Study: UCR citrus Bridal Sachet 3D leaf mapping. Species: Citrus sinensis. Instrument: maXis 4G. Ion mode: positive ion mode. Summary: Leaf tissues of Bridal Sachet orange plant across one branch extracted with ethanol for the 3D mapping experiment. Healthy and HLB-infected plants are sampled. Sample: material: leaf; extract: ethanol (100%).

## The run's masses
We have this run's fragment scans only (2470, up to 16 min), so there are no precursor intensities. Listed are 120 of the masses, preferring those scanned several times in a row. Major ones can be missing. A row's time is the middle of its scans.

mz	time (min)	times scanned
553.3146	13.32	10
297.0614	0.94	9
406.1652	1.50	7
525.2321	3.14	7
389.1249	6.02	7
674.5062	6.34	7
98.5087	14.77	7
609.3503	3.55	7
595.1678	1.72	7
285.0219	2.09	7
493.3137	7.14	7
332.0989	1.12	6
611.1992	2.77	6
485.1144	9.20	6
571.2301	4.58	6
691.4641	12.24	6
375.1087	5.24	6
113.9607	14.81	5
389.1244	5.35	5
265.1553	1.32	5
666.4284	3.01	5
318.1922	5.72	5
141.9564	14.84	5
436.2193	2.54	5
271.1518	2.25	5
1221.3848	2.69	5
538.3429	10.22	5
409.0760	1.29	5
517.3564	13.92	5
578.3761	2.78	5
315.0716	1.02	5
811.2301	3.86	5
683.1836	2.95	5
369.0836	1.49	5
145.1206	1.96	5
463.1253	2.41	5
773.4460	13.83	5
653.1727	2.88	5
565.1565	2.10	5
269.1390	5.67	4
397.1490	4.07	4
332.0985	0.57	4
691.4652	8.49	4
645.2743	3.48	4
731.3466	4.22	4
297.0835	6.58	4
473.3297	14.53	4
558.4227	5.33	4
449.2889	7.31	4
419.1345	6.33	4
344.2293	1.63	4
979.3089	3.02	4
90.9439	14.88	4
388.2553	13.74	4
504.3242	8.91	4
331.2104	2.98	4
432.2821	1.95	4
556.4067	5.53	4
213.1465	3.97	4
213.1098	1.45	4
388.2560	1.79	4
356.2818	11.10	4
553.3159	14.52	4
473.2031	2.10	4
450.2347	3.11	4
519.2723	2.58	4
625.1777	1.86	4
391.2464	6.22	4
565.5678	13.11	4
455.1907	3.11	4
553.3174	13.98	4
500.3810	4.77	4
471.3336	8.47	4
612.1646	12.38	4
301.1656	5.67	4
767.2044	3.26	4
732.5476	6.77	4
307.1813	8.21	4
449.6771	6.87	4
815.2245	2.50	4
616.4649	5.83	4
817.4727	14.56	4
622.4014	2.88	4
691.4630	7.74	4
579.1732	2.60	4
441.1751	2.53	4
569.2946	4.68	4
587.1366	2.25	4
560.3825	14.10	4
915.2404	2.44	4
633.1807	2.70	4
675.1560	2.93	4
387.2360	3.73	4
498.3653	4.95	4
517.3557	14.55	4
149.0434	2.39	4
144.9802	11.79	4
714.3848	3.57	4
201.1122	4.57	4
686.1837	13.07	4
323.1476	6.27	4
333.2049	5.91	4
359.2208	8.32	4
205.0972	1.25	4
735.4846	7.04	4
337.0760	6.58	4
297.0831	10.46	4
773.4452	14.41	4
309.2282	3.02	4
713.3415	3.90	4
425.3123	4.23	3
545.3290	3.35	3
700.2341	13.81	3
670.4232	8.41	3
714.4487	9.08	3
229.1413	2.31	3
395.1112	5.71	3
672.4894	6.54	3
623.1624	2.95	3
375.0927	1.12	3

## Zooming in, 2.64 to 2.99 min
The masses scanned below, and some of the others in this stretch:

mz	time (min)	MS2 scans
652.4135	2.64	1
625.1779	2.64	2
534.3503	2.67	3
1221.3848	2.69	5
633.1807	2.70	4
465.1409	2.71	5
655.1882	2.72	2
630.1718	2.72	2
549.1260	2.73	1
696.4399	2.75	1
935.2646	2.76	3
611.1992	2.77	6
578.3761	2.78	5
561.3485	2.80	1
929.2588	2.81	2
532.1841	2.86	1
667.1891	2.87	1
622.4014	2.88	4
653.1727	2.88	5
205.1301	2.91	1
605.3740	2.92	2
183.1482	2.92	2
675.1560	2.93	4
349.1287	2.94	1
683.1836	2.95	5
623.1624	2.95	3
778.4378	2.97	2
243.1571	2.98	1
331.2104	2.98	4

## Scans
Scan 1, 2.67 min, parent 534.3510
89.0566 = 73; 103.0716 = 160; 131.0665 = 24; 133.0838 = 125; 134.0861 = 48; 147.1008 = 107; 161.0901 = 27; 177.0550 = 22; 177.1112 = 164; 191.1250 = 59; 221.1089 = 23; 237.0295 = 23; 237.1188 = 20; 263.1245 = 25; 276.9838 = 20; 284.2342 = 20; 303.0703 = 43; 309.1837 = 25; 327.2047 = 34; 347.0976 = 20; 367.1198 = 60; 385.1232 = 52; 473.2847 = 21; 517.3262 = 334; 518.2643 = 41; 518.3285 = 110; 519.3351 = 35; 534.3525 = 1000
Losses from the precursor: NH3 to 517.3262. Low-mass fragments fit 161.0901 C6H13N2O3+. No confident formula. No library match.

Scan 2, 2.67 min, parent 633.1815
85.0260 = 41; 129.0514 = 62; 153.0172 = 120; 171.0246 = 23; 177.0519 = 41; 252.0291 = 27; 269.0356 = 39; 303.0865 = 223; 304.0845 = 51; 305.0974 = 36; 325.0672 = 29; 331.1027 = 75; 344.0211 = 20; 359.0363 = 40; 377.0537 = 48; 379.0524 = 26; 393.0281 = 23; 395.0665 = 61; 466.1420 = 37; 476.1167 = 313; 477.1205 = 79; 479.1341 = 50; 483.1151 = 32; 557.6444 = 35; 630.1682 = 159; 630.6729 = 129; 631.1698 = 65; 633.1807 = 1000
Likely COc1cc(C2CC(=O)c3c(O)cc(OC4OC(CO)C(O)C(O)C4OC4OC(C)C(O)C(O)C4O)cc3O2)ccc1O or a close isomer (C28H34O15, [M+Na]+). Estimated probability 0.80.
Peak formulas, by exact mass:
85.0260 C2H6NaO2+
129.0514 C4H10NaO3+
153.0172 C7H5O4+
171.0246 C5H8NaO5+
177.0519 C8H10NaO3+
303.0865 C16H15O6+
331.1027 C14H19O9+
379.0524 C13H15O13+
483.1151 C21H23O13+
633.1807 C28H34NaO15+ precursor

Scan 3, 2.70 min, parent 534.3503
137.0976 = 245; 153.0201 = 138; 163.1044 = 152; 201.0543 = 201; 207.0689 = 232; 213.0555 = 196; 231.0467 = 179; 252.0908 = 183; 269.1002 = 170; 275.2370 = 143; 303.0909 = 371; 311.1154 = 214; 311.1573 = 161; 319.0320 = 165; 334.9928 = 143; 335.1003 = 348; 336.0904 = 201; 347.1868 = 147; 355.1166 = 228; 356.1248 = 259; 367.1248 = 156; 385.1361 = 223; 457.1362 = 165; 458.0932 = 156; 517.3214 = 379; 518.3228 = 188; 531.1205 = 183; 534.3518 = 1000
Ion formula probably C23H52NO12+. This scan alone may not settle the call. Some main peaks are unassigned, so the spectrum may be mixed.

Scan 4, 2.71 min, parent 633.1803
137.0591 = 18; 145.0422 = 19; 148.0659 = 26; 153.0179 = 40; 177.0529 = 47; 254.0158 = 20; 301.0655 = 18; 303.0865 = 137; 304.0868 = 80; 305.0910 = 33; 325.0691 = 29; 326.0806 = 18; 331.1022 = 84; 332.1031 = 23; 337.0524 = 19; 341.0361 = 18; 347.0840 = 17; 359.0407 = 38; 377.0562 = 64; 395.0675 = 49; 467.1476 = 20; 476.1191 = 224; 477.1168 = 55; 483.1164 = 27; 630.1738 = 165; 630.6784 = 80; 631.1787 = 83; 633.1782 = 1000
The ion is C28H34NaO15+.

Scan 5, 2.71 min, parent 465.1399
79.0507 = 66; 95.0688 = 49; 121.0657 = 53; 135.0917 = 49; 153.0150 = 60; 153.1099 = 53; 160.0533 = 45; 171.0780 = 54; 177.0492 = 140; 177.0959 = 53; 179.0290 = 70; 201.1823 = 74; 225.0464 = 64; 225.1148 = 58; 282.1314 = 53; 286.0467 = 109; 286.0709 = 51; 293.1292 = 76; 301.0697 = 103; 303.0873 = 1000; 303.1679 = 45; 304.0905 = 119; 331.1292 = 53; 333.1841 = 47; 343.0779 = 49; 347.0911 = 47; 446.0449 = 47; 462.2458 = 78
C22H25O11+; most likely C22H24O11 as [M+H]+. No structure assigned. Estimated probability 0.82.
Ranked candidates for C22H24O11 [M+H]+:
COc1ccc(C2CC(=O)c3c(cc(O)cc3OC3OC(CO)C(O)C(O)C3O)O2)cc1O 0.05
COc1cc(C2CC(=O)c3c(O)cc(OC4OC(CO)C(O)C(O)C4O)cc3O2)ccc1O 0.05
none of these 0.90
Peak formulas, by exact mass:
121.0657 C8H9O+
301.0697 C16H13O6+
303.0873 C16H15O6+
343.0779 C18H15O7+
347.0911 C21H15O5+

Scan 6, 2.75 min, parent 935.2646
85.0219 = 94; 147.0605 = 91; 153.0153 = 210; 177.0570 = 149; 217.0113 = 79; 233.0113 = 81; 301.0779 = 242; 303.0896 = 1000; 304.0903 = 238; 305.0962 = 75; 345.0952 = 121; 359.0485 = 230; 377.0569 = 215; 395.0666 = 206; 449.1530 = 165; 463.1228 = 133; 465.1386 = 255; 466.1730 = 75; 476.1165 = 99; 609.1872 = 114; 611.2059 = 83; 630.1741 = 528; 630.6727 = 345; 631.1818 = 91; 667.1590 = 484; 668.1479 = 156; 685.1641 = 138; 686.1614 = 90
Ion formula probably C39H51O26+. This scan alone may not settle the call. Estimated probability 0.78.
Ranked candidates for C39H50O26 [M+H]+:
CC1OC(OC2C(O)C(CO)OC(OCC3OC(Oc4c(-c5ccc(O)c(O)c5)oc5cc(O)cc(O)c5c4=O)C(O)C(O)C3O)C2O)C(O)C(OC2OC(CO)C(O)C(O)C2O)C1O 0.05
Quercetin 3-sophorotrioside 7-rhamnoside, CC1OC(Oc2cc(O)c3c(=O)c(OC4OC(CO)C(O)C(O)C4OC4OC(CO)C(O)C(O)C4OC4OC(CO)C(O)C(O)C4O)c(-c4ccc(O)c(O)c4)oc3c2)C(O)C(O)C1O 0.04
CC1OC(OCC2OC(OC3C(OC4C(Oc5c(-c6ccc(O)c(O)c6)oc6cc(O)cc(O)c6c5=O)OC(CO)C(O)C4O)OC(CO)C(O)C3O)C(O)C(O)C2O)C(O)C(O)C1O 0.03
CC1OC(OCC2OC(Oc3c(-c4ccc(O)c(O)c4)oc4cc(O)cc(O)c4c3=O)C(OC3OC(CO)C(O)C(O)C3OC3OC(CO)C(O)C(O)C3O)C(O)C2O)C(O)C(O)C1O 0.03
CC1OC(OCC2OC(Oc3c(-c4ccc(O)c(O)c4)oc4cc(OC5OC(CO)C(O)C(O)C5OC5OC(CO)C(O)C(O)C5O)cc(O)c4c3=O)C(O)C(O)C2O)C(O)C(O)C1O 0.03
none of these 0.82
Peak formulas, by exact mass:
301.0779 C9H17O11+
303.0896 C9H19O11+
345.0952 C18H17O7+
449.1530 C33H21O2+
463.1228 C22H23O11+
465.1386 C22H25O11+
609.1872 C21H37O20+
631.1818 C27H35O17+
667.1590 C22H35O23+

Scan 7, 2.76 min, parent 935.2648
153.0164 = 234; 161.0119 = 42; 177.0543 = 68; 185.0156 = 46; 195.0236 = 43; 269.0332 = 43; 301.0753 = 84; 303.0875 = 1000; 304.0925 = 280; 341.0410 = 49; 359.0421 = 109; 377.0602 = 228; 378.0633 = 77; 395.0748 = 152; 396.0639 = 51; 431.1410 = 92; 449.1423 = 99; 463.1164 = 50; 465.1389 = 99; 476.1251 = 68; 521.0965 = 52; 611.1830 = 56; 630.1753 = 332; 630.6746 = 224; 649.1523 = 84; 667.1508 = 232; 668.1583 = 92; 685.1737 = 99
The ion is C39H51O26+. This scan alone may not settle the call. Estimated probability 0.93.
Peak formulas, by exact mass:
153.0164 C7H5O4+
177.0543 C10H9O3+
301.0753 C9H17O11+
303.0875 C16H15O6+
359.0421 C10H15O14+
395.0748 C21H15O8+
449.1423 C22H25O10+
463.1164 C29H19O6+
521.0965 C16H25O19+
611.1830 C24H35O18+
649.1523 C26H33O19+
685.1737 C26H37O21+

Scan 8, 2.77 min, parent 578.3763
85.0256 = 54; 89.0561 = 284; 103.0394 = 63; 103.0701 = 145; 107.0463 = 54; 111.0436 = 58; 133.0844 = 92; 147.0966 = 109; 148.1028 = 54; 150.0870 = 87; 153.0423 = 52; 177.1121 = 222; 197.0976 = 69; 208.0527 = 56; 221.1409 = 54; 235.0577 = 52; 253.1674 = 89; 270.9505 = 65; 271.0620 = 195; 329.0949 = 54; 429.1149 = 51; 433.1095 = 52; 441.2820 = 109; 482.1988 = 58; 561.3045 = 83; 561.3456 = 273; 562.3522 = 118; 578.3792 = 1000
Losses from the precursor: NH3 to 561.3456. No confident formula. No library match.

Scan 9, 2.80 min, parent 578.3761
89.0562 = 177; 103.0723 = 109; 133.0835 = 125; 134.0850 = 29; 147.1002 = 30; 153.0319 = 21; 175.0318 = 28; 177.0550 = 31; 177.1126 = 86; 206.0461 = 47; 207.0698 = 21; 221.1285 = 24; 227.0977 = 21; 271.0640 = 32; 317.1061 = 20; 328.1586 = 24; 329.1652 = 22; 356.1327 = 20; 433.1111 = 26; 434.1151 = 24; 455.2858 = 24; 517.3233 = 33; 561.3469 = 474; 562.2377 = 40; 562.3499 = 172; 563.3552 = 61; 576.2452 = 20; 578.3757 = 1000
Ion formula probably C25H56NO13+. This scan alone may not settle the call.

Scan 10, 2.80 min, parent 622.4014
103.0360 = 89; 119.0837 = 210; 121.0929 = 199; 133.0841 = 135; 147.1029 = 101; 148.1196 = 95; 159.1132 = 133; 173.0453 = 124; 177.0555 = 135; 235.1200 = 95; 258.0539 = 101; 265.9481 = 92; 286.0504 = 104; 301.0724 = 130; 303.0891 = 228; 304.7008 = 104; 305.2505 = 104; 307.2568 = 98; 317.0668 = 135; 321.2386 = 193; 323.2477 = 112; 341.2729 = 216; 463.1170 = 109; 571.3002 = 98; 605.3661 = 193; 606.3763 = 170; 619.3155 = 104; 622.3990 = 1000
Ion formula probably C27H60NO14+. This scan alone may not settle the call.

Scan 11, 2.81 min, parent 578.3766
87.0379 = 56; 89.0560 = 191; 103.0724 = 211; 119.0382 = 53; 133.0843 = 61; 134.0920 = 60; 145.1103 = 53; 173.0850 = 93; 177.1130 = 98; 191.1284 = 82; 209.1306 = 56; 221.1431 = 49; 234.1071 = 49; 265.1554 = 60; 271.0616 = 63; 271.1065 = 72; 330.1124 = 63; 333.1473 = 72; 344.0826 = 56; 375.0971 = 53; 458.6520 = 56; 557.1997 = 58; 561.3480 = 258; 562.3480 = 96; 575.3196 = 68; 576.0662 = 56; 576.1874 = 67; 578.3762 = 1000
The ion is C25H56NO13+. This scan alone may not settle the call.

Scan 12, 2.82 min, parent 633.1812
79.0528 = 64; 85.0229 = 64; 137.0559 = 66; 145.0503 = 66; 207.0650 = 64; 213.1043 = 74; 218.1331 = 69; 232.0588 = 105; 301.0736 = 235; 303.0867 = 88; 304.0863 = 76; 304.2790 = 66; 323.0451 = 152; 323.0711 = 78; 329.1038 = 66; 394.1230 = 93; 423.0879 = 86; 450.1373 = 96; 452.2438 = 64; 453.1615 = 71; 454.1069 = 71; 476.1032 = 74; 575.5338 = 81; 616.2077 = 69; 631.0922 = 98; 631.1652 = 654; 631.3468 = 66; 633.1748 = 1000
Ion formula probably C28H34NaO15+. This scan alone may not settle the call. Estimated probability 0.84.
Peak formulas, by exact mass:
137.0559 C6H10NaO2+
145.0503 C6H9O4+
207.0650 C11H11O4+
301.0736 C9H17O11+
303.0867 C16H15O6+
633.1748 C28H34NaO15+ precursor

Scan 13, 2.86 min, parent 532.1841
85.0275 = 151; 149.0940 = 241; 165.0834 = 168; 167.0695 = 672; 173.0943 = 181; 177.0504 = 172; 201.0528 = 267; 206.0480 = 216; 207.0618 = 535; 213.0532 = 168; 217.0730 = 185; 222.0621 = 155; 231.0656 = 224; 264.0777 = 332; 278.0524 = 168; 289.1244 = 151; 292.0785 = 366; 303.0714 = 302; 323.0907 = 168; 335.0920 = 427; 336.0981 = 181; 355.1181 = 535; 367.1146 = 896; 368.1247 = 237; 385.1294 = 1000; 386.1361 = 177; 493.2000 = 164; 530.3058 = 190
Ion formula probably C26H30NO11+. This scan alone may not settle the call. Estimated probability 0.83.
Peak formulas, by exact mass:
85.0275 C4H5O2+
149.0940 C10H13O+
167.0695 C9H11O3+
173.0943 C12H13O+
201.0528 C12H9O3+
213.0532 C13H9O3+
222.0621 C7H12NO7+
231.0656 C13H11O4+
289.1244 C13H21O7+
292.0785 C14H14NO6+
303.0714 C12H15O9+
323.0907 C19H15O5+
335.0920 C20H15O5+
355.1181 C20H19O6+
367.1146 C21H19O6+
368.1247 C24H18NO3+
386.1361 C24H20NO4+

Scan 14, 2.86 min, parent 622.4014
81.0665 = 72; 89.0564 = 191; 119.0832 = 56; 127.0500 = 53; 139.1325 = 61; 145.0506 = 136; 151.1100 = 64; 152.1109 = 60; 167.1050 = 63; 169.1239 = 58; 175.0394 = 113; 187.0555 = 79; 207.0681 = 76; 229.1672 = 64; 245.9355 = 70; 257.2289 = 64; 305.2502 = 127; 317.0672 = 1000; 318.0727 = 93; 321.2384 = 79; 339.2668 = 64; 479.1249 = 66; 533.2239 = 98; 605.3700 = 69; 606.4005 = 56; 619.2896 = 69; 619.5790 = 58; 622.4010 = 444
Ion formula probably C27H60NO14+. This scan alone may not settle the call.

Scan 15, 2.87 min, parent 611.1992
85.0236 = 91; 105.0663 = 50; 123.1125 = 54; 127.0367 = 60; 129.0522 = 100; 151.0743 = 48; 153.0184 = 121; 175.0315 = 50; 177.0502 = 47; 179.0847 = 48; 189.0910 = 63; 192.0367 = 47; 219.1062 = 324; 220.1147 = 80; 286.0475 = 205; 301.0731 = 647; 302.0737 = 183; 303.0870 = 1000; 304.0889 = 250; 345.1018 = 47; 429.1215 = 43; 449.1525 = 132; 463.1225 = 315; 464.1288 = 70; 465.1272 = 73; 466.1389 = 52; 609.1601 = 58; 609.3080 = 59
Elutes with scan 2, and together they fit one molecule, C28H34O15, as [M+Na]+ there and [M+H]+ here. From this scan alone: Likely Hesperidin, COc1ccc(C2CC(=O)c3c(O)cc(OC4OC(COC5OC(C)C(O)C(O)C5O)C(O)C(O)C4O)cc3O2)cc1O or a close isomer (C28H34O15, [M+H]+). Estimated probability 0.77.
Ranked candidates for C28H34O15 [M+H]+:
Hesperidin, COc1ccc(C2CC(=O)c3c(O)cc(OC4OC(COC5OC(C)C(O)C(O)C5O)C(O)C(O)C4O)cc3O2)cc1O 0.33
Neohesperidin, COc1ccc(C2CC(=O)c3c(O)cc(OC4OC(CO)C(O)C(O)C4OC4OC(C)C(O)C(O)C4O)cc3O2)cc1O 0.04
Clematin, COc1cc(C2CC(=O)c3c(O)cc(OC4OC(COC5OC(C)C(O)C(O)C5O)C(O)C(O)C4O)cc3O2)ccc1O 0.04
COc1ccc(C=CC(=O)c2c(O)cc(OC3OC(CO)C(O)C(O)C3OC3OC(C)C(O)C(O)C3O)cc2O)cc1O 0.04
none of these 0.55
Peak formulas, by exact mass:
151.0743 C9H11O2+
153.0184 C7H5O4+
179.0847 C14H11+
189.0910 C12H13O2+
301.0731 C9H17O11+
303.0870 C16H15O6+
345.1018 C11H21O12+
429.1215 C15H25O14+
463.1225 C22H23O11+

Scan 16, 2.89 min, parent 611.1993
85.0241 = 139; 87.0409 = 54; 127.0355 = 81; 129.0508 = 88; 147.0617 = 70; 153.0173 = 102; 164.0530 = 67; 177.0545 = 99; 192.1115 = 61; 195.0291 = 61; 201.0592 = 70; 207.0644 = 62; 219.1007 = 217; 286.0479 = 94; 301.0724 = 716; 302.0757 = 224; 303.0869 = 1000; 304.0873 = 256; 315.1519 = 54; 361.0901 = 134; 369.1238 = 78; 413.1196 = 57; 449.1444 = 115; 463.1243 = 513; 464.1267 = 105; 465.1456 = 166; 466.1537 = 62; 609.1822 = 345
This mass peaks at the same time as that of scan 2, and together they fit one molecule, C28H34O15, as [M+Na]+ there and [M+H]+ here. Going by this scan only: Likely Hesperidin, COc1ccc(C2CC(=O)c3c(O)cc(OC4OC(COC5OC(C)C(O)C(O)C5O)C(O)C(O)C4O)cc3O2)cc1O or a close isomer (C28H34O15, [M+H]+). Estimated probability 0.78. Class: Flavonoids.
Ranked candidates for C28H34O15 [M+H]+:
Hesperidin, COc1ccc(C2CC(=O)c3c(O)cc(OC4OC(COC5OC(C)C(O)C(O)C5O)C(O)C(O)C4O)cc3O2)cc1O 0.33
Neohesperidin, COc1ccc(C2CC(=O)c3c(O)cc(OC4OC(CO)C(O)C(O)C4OC4OC(C)C(O)C(O)C4O)cc3O2)cc1O 0.04
Clematin, COc1cc(C2CC(=O)c3c(O)cc(OC4OC(COC5OC(C)C(O)C(O)C5O)C(O)C(O)C4O)cc3O2)ccc1O 0.04
COc1ccc(C=CC(=O)c2c(O)cc(OC3OC(CO)C(O)C(O)C3OC3OC(C)C(O)C(O)C3O)cc2O)cc1O 0.04
none of these 0.55
Peak formulas, by exact mass:
153.0173 C7H5O4+
177.0545 C10H9O3+
195.0291 C9H7O5+
201.0592 C5H13O8+
207.0644 C11H11O4+
219.1007 C13H15O3+
301.0724 C16H13O6+
303.0869 C16H15O6+
361.0901 C18H17O8+
413.1196 C22H21O8+
449.1444 C22H25O10+
463.1243 C22H23O11+

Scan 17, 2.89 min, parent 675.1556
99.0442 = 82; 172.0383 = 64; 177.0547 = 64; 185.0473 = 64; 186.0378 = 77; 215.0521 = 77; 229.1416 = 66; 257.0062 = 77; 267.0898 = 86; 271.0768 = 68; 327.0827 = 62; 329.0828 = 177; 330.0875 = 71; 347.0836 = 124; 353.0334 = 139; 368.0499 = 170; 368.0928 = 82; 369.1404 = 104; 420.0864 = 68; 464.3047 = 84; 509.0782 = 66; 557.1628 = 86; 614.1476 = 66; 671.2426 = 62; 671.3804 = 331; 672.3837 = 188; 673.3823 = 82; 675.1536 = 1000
Ion formula probably C29H32NaO17+. This scan alone may not settle the call. Estimated probability 0.90.
Peak formulas, by exact mass:
99.0442 C5H7O2+
177.0547 C10H9O3+
215.0521 C7H12NaO6+
369.1404 C14H25O11+
675.1536 C29H32NaO17+ precursor

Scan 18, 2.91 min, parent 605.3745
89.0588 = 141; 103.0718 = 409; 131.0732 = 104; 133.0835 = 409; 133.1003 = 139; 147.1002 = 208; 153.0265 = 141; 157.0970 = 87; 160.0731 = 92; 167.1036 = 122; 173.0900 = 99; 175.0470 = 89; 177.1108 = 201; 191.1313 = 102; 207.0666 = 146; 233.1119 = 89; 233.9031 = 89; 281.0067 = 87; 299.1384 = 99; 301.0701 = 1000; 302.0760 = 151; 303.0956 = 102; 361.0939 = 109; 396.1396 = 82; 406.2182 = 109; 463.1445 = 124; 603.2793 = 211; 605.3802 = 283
Ion formula probably C27H57O14+. This scan alone may not settle the call.

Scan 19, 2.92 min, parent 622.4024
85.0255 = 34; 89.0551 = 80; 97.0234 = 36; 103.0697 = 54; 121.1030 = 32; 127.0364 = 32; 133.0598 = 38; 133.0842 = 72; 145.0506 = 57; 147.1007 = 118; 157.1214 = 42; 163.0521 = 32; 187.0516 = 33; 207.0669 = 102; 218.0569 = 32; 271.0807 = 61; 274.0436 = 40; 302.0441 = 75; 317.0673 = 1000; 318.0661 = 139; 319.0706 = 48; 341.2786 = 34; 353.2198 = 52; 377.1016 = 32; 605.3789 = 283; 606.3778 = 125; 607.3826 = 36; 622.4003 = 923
Ion formula probably C27H60NO14+.

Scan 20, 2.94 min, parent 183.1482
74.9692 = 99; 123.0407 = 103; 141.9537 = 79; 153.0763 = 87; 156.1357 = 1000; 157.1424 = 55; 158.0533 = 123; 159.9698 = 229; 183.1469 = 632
The ion is C10H19N2O+. This scan alone may not settle the call. Some main peaks are unassigned, so the spectrum may be mixed.

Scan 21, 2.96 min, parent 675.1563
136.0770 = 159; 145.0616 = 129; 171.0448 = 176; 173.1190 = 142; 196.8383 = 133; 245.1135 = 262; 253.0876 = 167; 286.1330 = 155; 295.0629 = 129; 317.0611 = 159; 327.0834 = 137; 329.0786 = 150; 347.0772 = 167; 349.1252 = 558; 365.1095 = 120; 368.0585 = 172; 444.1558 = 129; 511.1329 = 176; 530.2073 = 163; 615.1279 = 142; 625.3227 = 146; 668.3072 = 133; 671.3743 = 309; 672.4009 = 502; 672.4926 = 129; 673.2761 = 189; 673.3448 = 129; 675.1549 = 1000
Ion formula probably C29H32NaO17+. This scan alone may not settle the call. Estimated probability 0.87.
Peak formulas, by exact mass:
145.0616 C8H10NaO+
171.0448 C11H7O2+
245.1135 C13H18NaO3+
347.0772 C17H15O8+
365.1095 C14H21O11+
615.1279 C27H28NaO15+ loss of C2H4O2
675.1549 C29H32NaO17+ precursor

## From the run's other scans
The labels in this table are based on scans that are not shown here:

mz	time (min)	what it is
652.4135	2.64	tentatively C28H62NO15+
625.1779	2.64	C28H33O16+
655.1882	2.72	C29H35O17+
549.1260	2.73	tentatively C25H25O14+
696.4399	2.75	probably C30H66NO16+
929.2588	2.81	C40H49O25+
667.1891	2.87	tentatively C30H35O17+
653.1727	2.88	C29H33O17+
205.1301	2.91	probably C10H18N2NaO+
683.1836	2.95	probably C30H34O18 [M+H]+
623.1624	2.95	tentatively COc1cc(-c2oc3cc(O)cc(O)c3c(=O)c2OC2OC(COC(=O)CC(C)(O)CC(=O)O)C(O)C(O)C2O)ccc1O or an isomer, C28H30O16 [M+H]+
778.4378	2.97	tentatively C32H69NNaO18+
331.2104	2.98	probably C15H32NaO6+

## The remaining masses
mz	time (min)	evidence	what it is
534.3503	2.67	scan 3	tentatively C23H52NO12+ (the spectrum may be mixed), in a PEG-type series, so probably a contaminant
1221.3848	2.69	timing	probably [2M+H]+ of the molecule that gives 611.1992 (likely Hesperidin or an isomer)
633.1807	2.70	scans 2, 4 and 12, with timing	likely COc1cc(C2CC(=O)c3c(O)cc(OC4OC(CO)C(O)C(O)C4OC4OC(C)C(O)C(O)C4O)cc3O2)ccc1O or an isomer, C28H34O15 [M+Na]+, though it may just be [M+Na]+ of the molecule that gives 611.1992 (likely Hesperidin or an isomer)
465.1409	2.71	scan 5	probably C22H24O11 [M+H]+
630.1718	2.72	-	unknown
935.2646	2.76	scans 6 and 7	tentatively C39H51O26+
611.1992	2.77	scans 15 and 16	likely Hesperidin or an isomer, C28H34O15 [M+H]+
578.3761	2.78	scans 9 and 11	tentatively C25H56NO13+, in a PEG-type series, so probably a contaminant
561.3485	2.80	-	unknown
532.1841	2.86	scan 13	tentatively C26H30NO11+
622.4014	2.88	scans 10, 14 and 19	tentatively C27H60NO14+, in a PEG-type series, so probably a contaminant
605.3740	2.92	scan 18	tentatively C27H57O14+
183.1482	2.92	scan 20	probably C10H19N2O+ (the spectrum may be mixed)
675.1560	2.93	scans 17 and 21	tentatively C29H32NaO17+
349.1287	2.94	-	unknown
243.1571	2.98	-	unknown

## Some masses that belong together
- At 2.77 min, 2 masses probably come from one molecule, likely Hesperidin or an isomer (C28H34O15): 611.1992 [M+H]+ and 1221.3848 [2M+H]+.